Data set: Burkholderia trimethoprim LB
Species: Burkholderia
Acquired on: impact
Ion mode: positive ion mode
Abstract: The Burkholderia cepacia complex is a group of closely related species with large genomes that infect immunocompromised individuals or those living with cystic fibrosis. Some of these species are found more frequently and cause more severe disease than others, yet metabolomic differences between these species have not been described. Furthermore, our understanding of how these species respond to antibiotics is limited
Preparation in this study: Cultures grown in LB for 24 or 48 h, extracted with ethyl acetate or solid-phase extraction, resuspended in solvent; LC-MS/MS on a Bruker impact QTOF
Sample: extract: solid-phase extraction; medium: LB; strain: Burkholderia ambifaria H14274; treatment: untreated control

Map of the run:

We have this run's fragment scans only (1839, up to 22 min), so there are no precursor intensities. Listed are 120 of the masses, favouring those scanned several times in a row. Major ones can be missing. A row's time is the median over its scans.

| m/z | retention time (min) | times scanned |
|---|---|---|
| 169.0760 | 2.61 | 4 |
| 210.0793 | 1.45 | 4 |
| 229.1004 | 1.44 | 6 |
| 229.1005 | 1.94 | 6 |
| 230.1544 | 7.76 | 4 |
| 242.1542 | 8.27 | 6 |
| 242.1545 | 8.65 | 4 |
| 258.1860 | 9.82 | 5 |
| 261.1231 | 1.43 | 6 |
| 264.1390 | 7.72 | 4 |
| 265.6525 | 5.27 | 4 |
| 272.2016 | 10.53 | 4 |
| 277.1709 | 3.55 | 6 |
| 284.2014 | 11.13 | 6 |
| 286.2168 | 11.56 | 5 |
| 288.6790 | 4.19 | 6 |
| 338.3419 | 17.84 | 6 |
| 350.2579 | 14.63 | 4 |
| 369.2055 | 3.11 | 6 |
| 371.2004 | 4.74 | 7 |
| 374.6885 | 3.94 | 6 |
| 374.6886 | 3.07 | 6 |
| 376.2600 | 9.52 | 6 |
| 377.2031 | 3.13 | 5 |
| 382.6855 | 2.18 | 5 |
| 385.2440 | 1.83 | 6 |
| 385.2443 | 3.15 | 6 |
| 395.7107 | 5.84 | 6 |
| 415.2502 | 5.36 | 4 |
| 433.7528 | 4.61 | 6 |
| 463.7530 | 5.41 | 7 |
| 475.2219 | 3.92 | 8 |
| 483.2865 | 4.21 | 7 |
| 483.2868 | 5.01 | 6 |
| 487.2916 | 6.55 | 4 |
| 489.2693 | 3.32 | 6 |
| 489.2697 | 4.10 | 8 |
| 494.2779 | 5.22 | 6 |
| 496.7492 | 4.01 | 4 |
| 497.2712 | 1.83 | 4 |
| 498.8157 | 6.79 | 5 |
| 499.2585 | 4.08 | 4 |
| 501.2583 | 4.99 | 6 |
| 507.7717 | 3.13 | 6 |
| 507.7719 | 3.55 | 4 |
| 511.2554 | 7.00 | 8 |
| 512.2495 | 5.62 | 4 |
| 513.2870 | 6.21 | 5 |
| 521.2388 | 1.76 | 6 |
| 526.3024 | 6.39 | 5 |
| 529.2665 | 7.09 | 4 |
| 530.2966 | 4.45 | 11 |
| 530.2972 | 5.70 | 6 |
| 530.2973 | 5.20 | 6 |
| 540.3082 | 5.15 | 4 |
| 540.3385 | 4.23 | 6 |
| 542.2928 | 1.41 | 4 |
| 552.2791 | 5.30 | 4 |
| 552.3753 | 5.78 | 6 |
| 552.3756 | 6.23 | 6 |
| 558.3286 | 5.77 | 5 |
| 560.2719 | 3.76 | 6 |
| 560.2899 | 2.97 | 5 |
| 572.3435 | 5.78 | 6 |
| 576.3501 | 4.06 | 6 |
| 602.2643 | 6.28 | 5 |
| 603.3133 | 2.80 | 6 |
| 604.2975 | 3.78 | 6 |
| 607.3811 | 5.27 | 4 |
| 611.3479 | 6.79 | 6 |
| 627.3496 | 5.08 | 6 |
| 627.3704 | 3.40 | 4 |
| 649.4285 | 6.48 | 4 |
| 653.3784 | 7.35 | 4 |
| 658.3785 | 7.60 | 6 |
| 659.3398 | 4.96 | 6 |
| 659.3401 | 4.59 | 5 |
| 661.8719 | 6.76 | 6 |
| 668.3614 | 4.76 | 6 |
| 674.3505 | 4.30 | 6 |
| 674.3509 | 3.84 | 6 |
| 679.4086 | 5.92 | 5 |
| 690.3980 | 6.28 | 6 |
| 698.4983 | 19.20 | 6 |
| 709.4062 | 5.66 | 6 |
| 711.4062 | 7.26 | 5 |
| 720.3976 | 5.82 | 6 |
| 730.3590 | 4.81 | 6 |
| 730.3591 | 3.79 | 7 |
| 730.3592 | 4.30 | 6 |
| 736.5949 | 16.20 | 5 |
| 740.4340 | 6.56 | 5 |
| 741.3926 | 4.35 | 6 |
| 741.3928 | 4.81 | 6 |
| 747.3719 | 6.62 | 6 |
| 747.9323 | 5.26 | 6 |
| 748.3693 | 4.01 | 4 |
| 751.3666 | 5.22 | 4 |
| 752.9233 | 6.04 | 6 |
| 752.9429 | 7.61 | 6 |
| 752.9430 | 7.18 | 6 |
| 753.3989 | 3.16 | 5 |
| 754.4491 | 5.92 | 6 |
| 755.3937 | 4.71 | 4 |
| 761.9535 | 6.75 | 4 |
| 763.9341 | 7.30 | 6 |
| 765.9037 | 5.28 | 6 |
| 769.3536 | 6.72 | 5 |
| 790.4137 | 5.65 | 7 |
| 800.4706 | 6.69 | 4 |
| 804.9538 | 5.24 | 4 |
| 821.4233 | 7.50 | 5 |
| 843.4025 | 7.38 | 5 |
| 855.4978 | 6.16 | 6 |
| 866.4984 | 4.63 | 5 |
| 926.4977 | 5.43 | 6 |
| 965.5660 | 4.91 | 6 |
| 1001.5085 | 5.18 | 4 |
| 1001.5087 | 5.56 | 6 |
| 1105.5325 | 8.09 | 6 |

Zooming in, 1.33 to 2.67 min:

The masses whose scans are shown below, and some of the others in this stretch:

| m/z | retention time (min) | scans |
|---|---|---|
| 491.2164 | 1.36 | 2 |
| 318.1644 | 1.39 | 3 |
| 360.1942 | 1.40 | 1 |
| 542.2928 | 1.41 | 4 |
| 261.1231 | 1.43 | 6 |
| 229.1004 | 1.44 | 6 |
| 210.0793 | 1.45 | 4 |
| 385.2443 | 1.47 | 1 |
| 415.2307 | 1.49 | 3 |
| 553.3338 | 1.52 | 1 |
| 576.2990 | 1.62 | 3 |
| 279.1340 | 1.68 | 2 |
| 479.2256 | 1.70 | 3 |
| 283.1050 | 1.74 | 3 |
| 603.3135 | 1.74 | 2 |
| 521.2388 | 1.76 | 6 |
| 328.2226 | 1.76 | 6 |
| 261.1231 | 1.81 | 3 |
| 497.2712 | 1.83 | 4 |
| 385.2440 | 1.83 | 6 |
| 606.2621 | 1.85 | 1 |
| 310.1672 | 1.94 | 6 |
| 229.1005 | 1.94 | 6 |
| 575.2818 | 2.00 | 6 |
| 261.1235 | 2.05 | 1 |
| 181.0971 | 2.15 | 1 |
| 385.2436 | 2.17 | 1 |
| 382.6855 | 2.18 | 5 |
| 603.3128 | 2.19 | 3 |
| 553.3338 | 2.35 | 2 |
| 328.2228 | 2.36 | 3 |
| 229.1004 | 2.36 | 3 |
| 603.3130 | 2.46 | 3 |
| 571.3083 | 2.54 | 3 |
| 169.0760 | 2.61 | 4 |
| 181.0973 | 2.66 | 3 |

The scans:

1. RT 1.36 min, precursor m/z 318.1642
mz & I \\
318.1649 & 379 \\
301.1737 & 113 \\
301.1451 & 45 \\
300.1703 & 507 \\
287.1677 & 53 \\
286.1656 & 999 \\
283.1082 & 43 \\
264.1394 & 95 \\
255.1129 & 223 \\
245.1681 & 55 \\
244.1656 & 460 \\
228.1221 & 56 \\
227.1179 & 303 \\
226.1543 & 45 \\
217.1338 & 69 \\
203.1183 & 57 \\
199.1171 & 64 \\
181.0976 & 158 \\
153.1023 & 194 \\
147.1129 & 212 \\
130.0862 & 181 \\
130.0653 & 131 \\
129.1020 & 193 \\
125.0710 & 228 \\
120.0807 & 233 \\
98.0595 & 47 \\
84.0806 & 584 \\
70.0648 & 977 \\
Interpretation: Ion formula probably C13H24N3O6+. The call may need more than this one scan. Confidence 0.56.
Structure candidates for C13H23N3O6 [M+H]+, most likely first: 8% Leu-Asp-Ala, CC(C)CC(N)C(=O)NC(CC(=O)O)C(=O)NC(C)C(=O)O; 5% Ile-Asp-Ala, CCC(C)C(N)C(=O)NC(CC(=O)O)C(=O)NC(C)C(=O)O; 87% something else
Annotated peaks: 318.1649 = C13H24N3O6+ precursor; 244.1656 = C11H22N3O3+ loss of C2H2O3; 226.1543 = C11H20N3O2+ loss of C2H4O4; 203.1183 = C12H15N2O+; 181.0976 = C9H13N2O2+ loss of C4H11NO4; 153.1023 = C8H13N2O+ loss of C5H11NO5; 147.1129 = C6H15N2O2+ loss of C7H9NO4; 130.0862 = C6H12NO2+ loss of C7H12N2O4; 130.0653 = C9H8N+; 129.1020 = C6H13N2O+ loss of C7H11NO5; 125.0710 = C6H9N2O+ loss of C7H15NO5; 98.0595 = C5H8NO+; 84.0806 = C5H10N+; 70.0648 = C4H8N+

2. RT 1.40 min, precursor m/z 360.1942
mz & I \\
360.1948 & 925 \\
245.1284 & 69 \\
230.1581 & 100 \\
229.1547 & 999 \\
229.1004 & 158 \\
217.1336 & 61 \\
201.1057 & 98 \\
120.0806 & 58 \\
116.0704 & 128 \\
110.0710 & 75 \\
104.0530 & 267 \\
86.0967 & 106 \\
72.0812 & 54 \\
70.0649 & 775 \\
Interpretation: C16H30N3O4S+; most likely C16H29N3O4S as [M+H]+. No structure assigned. Confidence 0.77.
Structure candidates for C16H29N3O4S [M+H]+, most likely first: 19% Met-Pro-Ile, CCC(C)C(NC(=O)C1CCCN1C(=O)C(N)CCSC)C(=O)O; 8% Met-Pro-Leu, CSCCC(N)C(=O)N1CCCC1C(=O)NC(CC(C)C)C(=O)O; 7% Met-Ile-Pro, CCC(C)C(NC(=O)C(N)CCSC)C(=O)N1CCCC1C(=O)O; 3% Met-Leu-Pro, CSCCC(N)C(=O)NC(CC(C)C)C(=O)N1CCCC1C(=O)O; 63% something else
Annotated peaks: 360.1948 = C16H30N3O4S+ precursor; 245.1284 = C14H17N2O2+; 229.1547 = C11H21N2O3+ loss of C5H9NOS; 229.1004 = C10H17N2O2S+ loss of C6H13NO2; 217.1336 = C13H17N2O+; 201.1057 = C9H17N2OS+ loss of C7H13NO3; 116.0704 = C5H10NO2+; 110.0710 = C5H8N3+; 104.0530 = C4H10NS+; 86.0967 = C5H12N+; 72.0812 = C4H10N+; 70.0649 = C4H8N+

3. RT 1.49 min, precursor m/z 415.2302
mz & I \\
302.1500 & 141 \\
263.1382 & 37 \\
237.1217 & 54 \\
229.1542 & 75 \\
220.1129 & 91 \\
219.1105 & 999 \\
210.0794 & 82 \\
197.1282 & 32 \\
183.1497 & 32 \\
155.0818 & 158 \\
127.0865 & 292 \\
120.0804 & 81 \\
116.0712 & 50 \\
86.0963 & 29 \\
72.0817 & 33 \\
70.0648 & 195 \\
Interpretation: Ion formula probably C20H32N4NaO4+. Confidence 0.80.
Annotated peaks: 237.1217 = C10H18N2NaO3+ loss of C10H14N2O; 155.0818 = C7H11N2O2+; 127.0865 = C6H11N2O+; 116.0712 = C5H10NO2+; 70.0648 = C4H8N+

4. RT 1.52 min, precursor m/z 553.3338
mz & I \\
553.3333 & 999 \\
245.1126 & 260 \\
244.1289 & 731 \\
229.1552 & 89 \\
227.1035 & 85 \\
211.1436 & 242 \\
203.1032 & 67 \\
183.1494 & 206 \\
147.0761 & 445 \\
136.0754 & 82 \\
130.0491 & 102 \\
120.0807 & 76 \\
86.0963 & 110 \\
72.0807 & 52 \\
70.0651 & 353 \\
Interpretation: Tentatively CC(C)CC(N)C(=O)N1CCCC1C(=O)NC(C(=O)N1CCCC1C(=O)NC(CCC(N)=O)C(=O)O)C(C)C or a related isomer (C26H44N6O7, [M+H]+). Confidence 0.52.
Annotated peaks: 553.3333 = C26H45N6O7+ precursor; 245.1126 = C10H17N2O5+; 244.1289 = C10H18N3O4+; 229.1552 = C11H21N2O3+; 211.1436 = C11H19N2O2+; 147.0761 = C5H11N2O3+; 136.0754 = C8H10NO+; 86.0963 = C5H12N+; 72.0807 = C4H10N+; 70.0651 = C4H8N+

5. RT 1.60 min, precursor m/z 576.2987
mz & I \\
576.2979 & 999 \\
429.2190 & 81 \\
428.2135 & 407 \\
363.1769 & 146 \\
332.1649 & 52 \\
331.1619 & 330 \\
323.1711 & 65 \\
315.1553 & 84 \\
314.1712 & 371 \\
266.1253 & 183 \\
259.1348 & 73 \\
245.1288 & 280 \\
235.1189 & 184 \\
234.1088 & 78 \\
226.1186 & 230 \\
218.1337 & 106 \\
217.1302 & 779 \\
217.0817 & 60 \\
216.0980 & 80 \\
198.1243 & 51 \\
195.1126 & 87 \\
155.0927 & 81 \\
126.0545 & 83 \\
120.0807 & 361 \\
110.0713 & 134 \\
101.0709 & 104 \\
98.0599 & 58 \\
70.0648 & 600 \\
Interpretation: Low-mass fragments fit 101.0709 C4H9N2O+, 70.0648 C4H8N+. Possible markers: 70.0648 (proline immonium). No formula scored well. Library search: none.

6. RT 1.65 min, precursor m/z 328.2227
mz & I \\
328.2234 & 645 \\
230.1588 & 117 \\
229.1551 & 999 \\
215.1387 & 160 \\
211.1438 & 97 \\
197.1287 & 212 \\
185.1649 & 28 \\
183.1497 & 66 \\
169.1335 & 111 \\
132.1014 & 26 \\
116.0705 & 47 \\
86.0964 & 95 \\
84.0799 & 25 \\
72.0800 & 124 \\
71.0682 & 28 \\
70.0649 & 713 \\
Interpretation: Tentatively Diprotin B, CC(C)CC(NC(=O)C1CCCN1C(=O)C(N)C(C)C)C(=O)O or a related isomer (C16H29N3O4, [M+H]+). Confidence 0.52. Class: Carboxylic acids and derivatives.
Structure candidates for C16H29N3O4 [M+H]+, most likely first: 30% Diprotin B, CC(C)CC(NC(=O)C1CCCN1C(=O)C(N)C(C)C)C(=O)O; 11% CCC(C)C(NC(=O)C1CCCN1C(=O)C(N)C(C)C)C(=O)O; 59% something else
Annotated peaks: 328.2234 = C16H30N3O4+ precursor; 229.1551 = C11H21N2O3+ loss of C5H9NO; 215.1387 = C10H19N2O3+ loss of C6H11NO; 211.1438 = C11H19N2O2+ loss of C5H11NO2; 197.1287 = C10H17N2O2+ loss of C6H13NO2; 169.1335 = C9H17N2O+ loss of C7H13NO3; 116.0705 = C5H10NO2+; 86.0964 = C5H12N+; 72.0800 = C4H10N+; 70.0649 = C4H8N+

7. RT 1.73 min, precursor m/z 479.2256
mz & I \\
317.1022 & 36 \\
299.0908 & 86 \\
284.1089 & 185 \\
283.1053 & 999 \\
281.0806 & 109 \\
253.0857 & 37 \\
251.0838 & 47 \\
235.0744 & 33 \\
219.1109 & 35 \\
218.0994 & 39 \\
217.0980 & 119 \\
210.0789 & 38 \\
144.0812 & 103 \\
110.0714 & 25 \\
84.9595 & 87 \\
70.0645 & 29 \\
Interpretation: Ion formula probably C24H32N4NaO5+. This ion alone may not settle the call. Confidence 0.63.
Annotated peaks: 144.0812 = C10H10N+

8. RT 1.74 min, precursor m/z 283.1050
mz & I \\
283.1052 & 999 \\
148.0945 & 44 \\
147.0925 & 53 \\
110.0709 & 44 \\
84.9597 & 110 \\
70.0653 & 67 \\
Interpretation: Ion formula C14H16N2NaO3+; adduct and structure open. Confidence 0.98. Class: Carboxylic acids and derivatives. This ion alone may not settle the call.
Annotated peaks: 283.1052 = C14H16N2NaO3+ precursor; 147.0925 = C9H11N2+ loss of C5H5NaO3; 70.0653 = C4H8N+

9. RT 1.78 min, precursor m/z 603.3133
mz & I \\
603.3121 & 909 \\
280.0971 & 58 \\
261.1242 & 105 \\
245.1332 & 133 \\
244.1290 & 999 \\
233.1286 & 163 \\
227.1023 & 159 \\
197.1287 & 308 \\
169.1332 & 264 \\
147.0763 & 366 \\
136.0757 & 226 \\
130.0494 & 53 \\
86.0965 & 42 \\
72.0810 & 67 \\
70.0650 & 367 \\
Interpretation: Likely CC(C)C(N)C(=O)N1CCCC1C(=O)NC(Cc1ccc(O)cc1)C(=O)N1CCCC1C(=O)NC(CCC(N)=O)C(=O)O or a close isomer (C29H42N6O8, [M+H]+). Confidence 0.79. Class: Polypeptides.
Annotated peaks: 603.3121 = C29H43N6O8+ precursor; 280.0971 = C17H14NO3+; 261.1242 = C14H17N2O3+; 244.1290 = C10H18N3O4+; 233.1286 = C13H17N2O2+; 227.1023 = C10H15N2O4+; 197.1287 = C10H17N2O2+; 169.1332 = C9H17N2O+; 147.0763 = C5H11N2O3+; 136.0757 = C8H10NO+; 130.0494 = C5H8NO3+; 86.0965 = C5H12N+; 72.0810 = C4H10N+; 70.0650 = C4H8N+

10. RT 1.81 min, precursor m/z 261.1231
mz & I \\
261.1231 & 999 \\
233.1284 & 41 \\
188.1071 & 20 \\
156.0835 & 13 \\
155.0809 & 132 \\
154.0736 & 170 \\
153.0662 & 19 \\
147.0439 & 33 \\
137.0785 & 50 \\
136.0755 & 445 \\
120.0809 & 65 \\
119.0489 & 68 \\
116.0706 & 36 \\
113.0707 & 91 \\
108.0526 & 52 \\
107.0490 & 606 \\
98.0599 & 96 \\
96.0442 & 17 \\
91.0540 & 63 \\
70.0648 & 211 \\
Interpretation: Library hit: cyclo(tyrosyl-prolyl); C14H16N2O3; [M+H]+; O=C1C(Cc2ccc(O)cc2)N=C(O)C2CCCN12.
Annotated peaks: 261.1231 = C14H17N2O3+ precursor; 233.1284 = C13H17N2O2+ loss of CO; 188.1071 = C12H14NO+ loss of C2H3NO2; 155.0809 = C7H11N2O2+ loss of C7H6O; 154.0736 = C7H10N2O2+•; 153.0662 = C7H9N2O2+ loss of C7H8O; 147.0439 = C9H7O2+ loss of C5H10N2O; 136.0755 = C8H10NO+ tyrosine immonium; 119.0489 = C8H7O+ loss of C6H10N2O2; 113.0707 = C5H9N2O+ loss of C9H8O2; 107.0490 = C7H7O+ hydroxybenzyl; 98.0599 = C5H8NO+ loss of C9H9NO2; 91.0540 = C7H7+ benzyl/tropylium; 70.0648 = C4H8N+ pyrrolinium (proline/pyrrolidine immonium)

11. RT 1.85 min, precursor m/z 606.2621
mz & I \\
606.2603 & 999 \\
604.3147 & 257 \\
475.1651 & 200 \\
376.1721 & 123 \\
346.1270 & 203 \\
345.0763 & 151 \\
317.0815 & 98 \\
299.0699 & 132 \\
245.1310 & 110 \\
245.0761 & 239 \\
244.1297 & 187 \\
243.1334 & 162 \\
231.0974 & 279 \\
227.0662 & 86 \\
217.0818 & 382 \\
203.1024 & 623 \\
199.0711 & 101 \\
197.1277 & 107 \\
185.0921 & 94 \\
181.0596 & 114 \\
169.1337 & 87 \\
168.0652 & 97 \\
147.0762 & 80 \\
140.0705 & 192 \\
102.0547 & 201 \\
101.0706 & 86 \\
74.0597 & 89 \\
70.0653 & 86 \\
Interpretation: C24H40N5O13+; most likely C24H39N5O13 as [M+H]+. No structure assigned. A better scan would help confirm this. Confidence 0.82.
Annotated peaks: 606.2603 = C24H40N5O13+ precursor; 475.1651 = C18H27N4O11+ loss of C6H13NO2; 376.1721 = C15H26N3O8+; 346.1270 = C13H20N3O8+; 345.0763 = C9H17N2O12+; 299.0699 = C20H11O3+; 245.1310 = C19H17+; 245.0761 = C9H13N2O6+; 244.1297 = C10H18N3O4+; 243.1334 = C11H19N2O4+; 231.0974 = C9H15N2O5+; 227.0662 = C9H11N2O5+; 217.0818 = C8H13N2O5+; 203.1024 = C8H15N2O4+; 199.0711 = C8H11N2O4+; 197.1277 = C10H17N2O2+; 185.0921 = C8H13N2O3+; 169.1337 = C9H17N2O+; 168.0652 = C8H10NO3+; 147.0762 = C5H11N2O3+; 140.0705 = C7H10NO2+; 102.0547 = C4H8NO2+; 101.0706 = C4H9N2O+; 74.0597 = C3H8NO+; 70.0653 = C4H8N+

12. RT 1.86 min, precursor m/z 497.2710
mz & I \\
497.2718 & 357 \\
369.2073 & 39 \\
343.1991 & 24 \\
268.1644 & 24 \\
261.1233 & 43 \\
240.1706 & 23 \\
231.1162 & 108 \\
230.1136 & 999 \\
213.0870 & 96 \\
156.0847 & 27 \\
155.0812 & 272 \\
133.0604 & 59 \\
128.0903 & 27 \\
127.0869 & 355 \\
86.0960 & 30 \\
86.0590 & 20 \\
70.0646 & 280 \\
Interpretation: Tentatively CCC(C)C(NC(=O)C1CCCN1C(=O)CN)C(=O)N1CCCC1C(=O)NC(CC(N)=O)C(=O)O or a related isomer (C22H36N6O7, [M+H]+). Confidence 0.52. Class: Polypeptides.
Annotated peaks: 497.2718 = C22H37N6O7+ precursor; 261.1233 = C14H17N2O3+; 230.1136 = C9H16N3O4+; 155.0812 = C7H11N2O2+; 133.0604 = C4H9N2O3+; 127.0869 = C6H11N2O+; 70.0646 = C4H8N+

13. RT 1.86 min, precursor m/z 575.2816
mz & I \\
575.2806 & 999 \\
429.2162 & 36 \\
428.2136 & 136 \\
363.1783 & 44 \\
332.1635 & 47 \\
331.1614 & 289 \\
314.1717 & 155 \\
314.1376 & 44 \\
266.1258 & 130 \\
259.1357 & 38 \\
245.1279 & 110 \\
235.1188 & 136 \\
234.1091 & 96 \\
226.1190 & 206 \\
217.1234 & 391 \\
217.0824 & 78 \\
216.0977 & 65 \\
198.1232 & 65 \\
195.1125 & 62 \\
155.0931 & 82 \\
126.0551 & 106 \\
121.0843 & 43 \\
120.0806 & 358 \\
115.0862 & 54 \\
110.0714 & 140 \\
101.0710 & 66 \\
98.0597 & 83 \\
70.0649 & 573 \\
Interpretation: Likely NC(=O)CCC(NC(=O)C1CCCN1C(=O)C1CCCN1C(=O)C(N)Cc1ccccc1)C(=O)NC(CO)C(=O)O or a close isomer (C27H38N6O8, [M+H]+). Confidence 0.76. Class: Polypeptides.
Annotated peaks: 575.2806 = C27H39N6O8+ precursor; 428.2136 = C18H30N5O7+ loss of C9H9NO; 331.1614 = C13H23N4O6+; 314.1717 = C14H24N3O5+; 245.1279 = C14H17N2O2+; 234.1091 = C8H16N3O5+; 226.1190 = C10H16N3O3+; 217.1234 = C14H17O2+; 216.0977 = C8H14N3O4+; 198.1232 = C9H16N3O2+; 195.1125 = C10H15N2O2+; 155.0931 = C6H11N4O+; 126.0551 = C6H8NO2+; 115.0862 = C5H11N2O+; 110.0714 = C5H8N3+; 101.0710 = C4H9N2O+; 98.0597 = C5H8NO+; 70.0649 = C4H8N+

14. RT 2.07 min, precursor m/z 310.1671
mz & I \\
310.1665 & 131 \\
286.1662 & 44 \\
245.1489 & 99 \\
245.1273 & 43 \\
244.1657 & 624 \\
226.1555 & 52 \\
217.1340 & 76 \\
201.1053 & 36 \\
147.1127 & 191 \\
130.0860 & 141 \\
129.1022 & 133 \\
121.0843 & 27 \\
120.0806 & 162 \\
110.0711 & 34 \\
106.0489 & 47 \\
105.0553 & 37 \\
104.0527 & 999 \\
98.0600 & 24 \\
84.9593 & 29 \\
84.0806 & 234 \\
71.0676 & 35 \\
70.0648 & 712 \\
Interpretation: Low-mass fragments fit 84.0806 C5H10N+, 70.0648 C4H8N+. Possible markers: 84.0806 (lysine or pipecolate immonium), 70.0648 (proline immonium). No formula scored well. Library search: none.

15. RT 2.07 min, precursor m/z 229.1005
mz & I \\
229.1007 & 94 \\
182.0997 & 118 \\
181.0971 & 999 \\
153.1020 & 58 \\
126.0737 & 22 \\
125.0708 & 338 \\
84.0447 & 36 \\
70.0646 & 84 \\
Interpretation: Tentatively cyclo(methionylpropyl), CSCCC1NC(=O)C2CCCN2C1=O or a related isomer (C10H16N2O2S, [M+H]+). Confidence 0.60.
Annotated peaks: 229.1007 = C10H17N2O2S+ precursor; 181.0971 = C9H13N2O2+ loss of CH4S; 153.1020 = C8H13N2O+ loss of C2H4OS; 125.0708 = C6H9N2O+ loss of C4H8OS; 70.0646 = C4H8N+ loss of C6H9NO2S

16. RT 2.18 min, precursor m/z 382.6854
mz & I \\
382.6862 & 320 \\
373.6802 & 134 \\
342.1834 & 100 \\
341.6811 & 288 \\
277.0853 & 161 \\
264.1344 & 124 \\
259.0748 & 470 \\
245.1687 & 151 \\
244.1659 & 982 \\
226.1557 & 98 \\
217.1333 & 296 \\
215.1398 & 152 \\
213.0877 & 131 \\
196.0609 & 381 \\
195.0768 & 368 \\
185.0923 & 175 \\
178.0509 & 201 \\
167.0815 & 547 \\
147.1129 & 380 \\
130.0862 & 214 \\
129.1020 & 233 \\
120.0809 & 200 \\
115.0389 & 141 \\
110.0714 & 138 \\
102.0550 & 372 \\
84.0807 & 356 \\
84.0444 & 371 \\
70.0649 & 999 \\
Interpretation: Low-mass fragments fit 115.0389 C5H7O3+, 102.0550 C4H8NO2+, 84.0807 C5H10N+, 84.0444 C4H6NO+, 70.0649 C4H8N+. Possible markers: 84.0807 (lysine or pipecolate immonium), 84.0444 (glutamate or glutamine fragment), 70.0649 (proline immonium). No formula scored well. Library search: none.

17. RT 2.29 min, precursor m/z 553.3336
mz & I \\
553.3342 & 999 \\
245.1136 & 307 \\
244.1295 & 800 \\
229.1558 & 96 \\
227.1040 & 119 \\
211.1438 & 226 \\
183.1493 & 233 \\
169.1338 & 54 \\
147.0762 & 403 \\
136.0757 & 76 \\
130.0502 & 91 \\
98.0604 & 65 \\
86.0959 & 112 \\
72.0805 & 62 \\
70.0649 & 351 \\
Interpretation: Tentatively CC(C)CC(N)C(=O)N1CCCC1C(=O)NC(C(=O)N1CCCC1C(=O)NC(CCC(N)=O)C(=O)O)C(C)C or a related isomer (C26H44N6O7, [M+H]+). Confidence 0.53.
Annotated peaks: 553.3342 = C26H45N6O7+ precursor; 244.1295 = C10H18N3O4+; 229.1558 = C11H21N2O3+; 211.1438 = C11H19N2O2+; 169.1338 = C9H17N2O+; 147.0762 = C5H11N2O3+; 136.0757 = C8H10NO+; 130.0502 = C5H8NO3+; 98.0604 = C5H8NO+; 86.0959 = C5H12N+; 72.0805 = C4H10N+; 70.0649 = C4H8N+

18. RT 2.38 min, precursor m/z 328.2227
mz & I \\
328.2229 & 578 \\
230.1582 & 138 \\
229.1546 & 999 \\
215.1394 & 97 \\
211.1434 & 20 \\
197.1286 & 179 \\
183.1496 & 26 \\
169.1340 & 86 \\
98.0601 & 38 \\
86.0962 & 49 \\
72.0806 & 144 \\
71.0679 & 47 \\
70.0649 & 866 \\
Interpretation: Tentatively Diprotin B, CC(C)CC(NC(=O)C1CCCN1C(=O)C(N)C(C)C)C(=O)O or a related isomer (C16H29N3O4, [M+H]+). Confidence 0.52.
Structure candidates for C16H29N3O4 [M+H]+, most likely first: 30% Diprotin B, CC(C)CC(NC(=O)C1CCCN1C(=O)C(N)C(C)C)C(=O)O; 11% CCC(C)C(NC(=O)C1CCCN1C(=O)C(N)C(C)C)C(=O)O; 59% something else
Annotated peaks: 328.2229 = C16H30N3O4+ precursor; 229.1546 = C11H21N2O3+ loss of C5H9NO; 215.1394 = C10H19N2O3+ loss of C6H11NO; 197.1286 = C10H17N2O2+ loss of C6H13NO2; 169.1340 = C9H17N2O+ loss of C7H13NO3; 86.0962 = C5H12N+; 72.0806 = C4H10N+; 70.0649 = C4H8N+

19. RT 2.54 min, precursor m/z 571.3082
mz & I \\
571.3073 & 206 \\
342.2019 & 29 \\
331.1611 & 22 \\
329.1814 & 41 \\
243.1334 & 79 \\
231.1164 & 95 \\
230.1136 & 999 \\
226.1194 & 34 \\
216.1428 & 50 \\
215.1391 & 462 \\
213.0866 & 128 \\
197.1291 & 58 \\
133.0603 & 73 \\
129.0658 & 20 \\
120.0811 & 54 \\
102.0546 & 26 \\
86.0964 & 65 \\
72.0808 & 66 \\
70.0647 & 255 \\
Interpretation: Low-mass fragments fit 86.0964 C5H12N+, 72.0808 C4H10N+, 70.0647 C4H8N+. Possible markers: 70.0647 (proline immonium). No formula scored well. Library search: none.

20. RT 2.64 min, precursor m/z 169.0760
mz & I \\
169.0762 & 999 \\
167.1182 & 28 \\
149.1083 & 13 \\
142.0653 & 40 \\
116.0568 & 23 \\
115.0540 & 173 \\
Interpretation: [M+H]+ of C11H8N2; best candidate, uncertain: Norharman, c1ccc2c(c1)[nH]c1cnccc12. Confidence 0.55.
Structure candidates for C11H8N2 [M+H]+, most likely first: 55% Norharman, c1ccc2c(c1)[nH]c1cnccc12; 4% 5-Carboline, c1ccc2c(c1)[nH]c1ccncc12; 41% something else
Annotated peaks: 169.0762 = C11H9N2+ precursor; 142.0653 = C10H8N+ loss of HCN; 115.0540 = C9H7+ loss of C2H2N2

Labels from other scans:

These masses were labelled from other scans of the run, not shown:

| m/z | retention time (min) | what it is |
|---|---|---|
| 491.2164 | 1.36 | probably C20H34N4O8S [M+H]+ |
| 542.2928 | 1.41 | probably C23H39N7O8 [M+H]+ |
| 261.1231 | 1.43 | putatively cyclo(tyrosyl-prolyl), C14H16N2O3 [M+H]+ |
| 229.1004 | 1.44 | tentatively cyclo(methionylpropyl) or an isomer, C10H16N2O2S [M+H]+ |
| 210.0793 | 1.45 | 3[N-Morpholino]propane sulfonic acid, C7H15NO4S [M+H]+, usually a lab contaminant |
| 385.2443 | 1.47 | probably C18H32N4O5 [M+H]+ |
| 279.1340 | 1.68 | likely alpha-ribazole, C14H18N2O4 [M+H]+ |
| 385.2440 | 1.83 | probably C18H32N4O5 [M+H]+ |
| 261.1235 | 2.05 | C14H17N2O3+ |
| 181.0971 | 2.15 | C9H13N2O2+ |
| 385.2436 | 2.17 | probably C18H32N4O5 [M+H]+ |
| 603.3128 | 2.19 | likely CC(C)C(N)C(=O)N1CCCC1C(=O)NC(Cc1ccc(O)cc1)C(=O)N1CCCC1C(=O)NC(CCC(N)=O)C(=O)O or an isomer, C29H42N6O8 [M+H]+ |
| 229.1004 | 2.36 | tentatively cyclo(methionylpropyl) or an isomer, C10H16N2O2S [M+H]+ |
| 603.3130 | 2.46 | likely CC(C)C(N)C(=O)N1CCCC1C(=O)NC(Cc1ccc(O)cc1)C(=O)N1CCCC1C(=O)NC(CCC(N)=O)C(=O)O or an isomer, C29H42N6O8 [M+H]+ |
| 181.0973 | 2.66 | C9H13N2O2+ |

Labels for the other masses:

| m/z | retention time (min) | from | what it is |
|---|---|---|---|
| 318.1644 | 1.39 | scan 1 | tentatively C13H24N3O6+ |
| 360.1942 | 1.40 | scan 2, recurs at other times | probably C16H29N3O4S [M+H]+ (perhaps background, or a peak's tail) |
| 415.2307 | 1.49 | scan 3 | tentatively C20H32N4NaO4+ |
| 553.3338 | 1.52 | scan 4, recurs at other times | tentatively CC(C)CC(N)C(=O)N1CCCC1C(=O)NC(C(=O)N1CCCC1C(=O)NC(CCC(N)=O)C(=O)O)C(C)C or an isomer, C26H44N6O7 [M+H]+ (perhaps background, or a peak's tail) |
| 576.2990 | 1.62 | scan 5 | unknown |
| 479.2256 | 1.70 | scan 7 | tentatively C24H32N4NaO5+ |
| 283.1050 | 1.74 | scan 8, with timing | probably [M+Na]+ of the molecule that gives 261.1231 (putatively cyclo(tyrosyl-prolyl)) |
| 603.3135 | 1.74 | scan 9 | likely CC(C)C(N)C(=O)N1CCCC1C(=O)NC(Cc1ccc(O)cc1)C(=O)N1CCCC1C(=O)NC(CCC(N)=O)C(=O)O or an isomer, C29H42N6O8 [M+H]+ |
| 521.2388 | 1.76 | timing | probably [2M+H]+ of the molecule that gives 261.1231 (putatively cyclo(tyrosyl-prolyl)) |
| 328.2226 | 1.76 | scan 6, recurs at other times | tentatively Diprotin B or an isomer, C16H29N3O4 [M+H]+ (perhaps background, or a peak's tail) |
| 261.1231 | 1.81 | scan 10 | putatively cyclo(tyrosyl-prolyl), C14H16N2O3 [M+H]+ |
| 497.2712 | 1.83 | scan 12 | tentatively CCC(C)C(NC(=O)C1CCCN1C(=O)CN)C(=O)N1CCCC1C(=O)NC(CC(N)=O)C(=O)O or an isomer, C22H36N6O7 [M+H]+ |
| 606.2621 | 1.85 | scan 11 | probably C24H39N5O13 [M+H]+ |
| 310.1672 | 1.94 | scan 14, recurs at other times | unknown (perhaps background, or a peak's tail) |
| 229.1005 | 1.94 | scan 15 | tentatively cyclo(methionylpropyl) or an isomer, C10H16N2O2S [M+H]+ |
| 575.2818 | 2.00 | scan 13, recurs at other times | likely NC(=O)CCC(NC(=O)C1CCCN1C(=O)C1CCCN1C(=O)C(N)Cc1ccccc1)C(=O)NC(CO)C(=O)O or an isomer, C27H38N6O8 [M+H]+ (perhaps background, or a peak's tail) |
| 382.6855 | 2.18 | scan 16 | unknown |
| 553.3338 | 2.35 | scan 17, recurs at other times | tentatively CC(C)CC(N)C(=O)N1CCCC1C(=O)NC(C(=O)N1CCCC1C(=O)NC(CCC(N)=O)C(=O)O)C(C)C or an isomer, C26H44N6O7 [M+H]+ (perhaps background, or a peak's tail) |
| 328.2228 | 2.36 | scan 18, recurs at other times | tentatively Diprotin B or an isomer, C16H29N3O4 [M+H]+ (perhaps background, or a peak's tail) |
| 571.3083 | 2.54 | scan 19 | unknown |
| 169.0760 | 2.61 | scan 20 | tentatively Norharman, C11H8N2 [M+H]+ |

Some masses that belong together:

- At 1.81 min, 3 masses probably come from one molecule, putatively cyclo(tyrosyl-prolyl) (C14H16N2O3): 261.1231 [M+H]+, 283.1050 [M+Na]+ and 521.2388 [2M+H]+.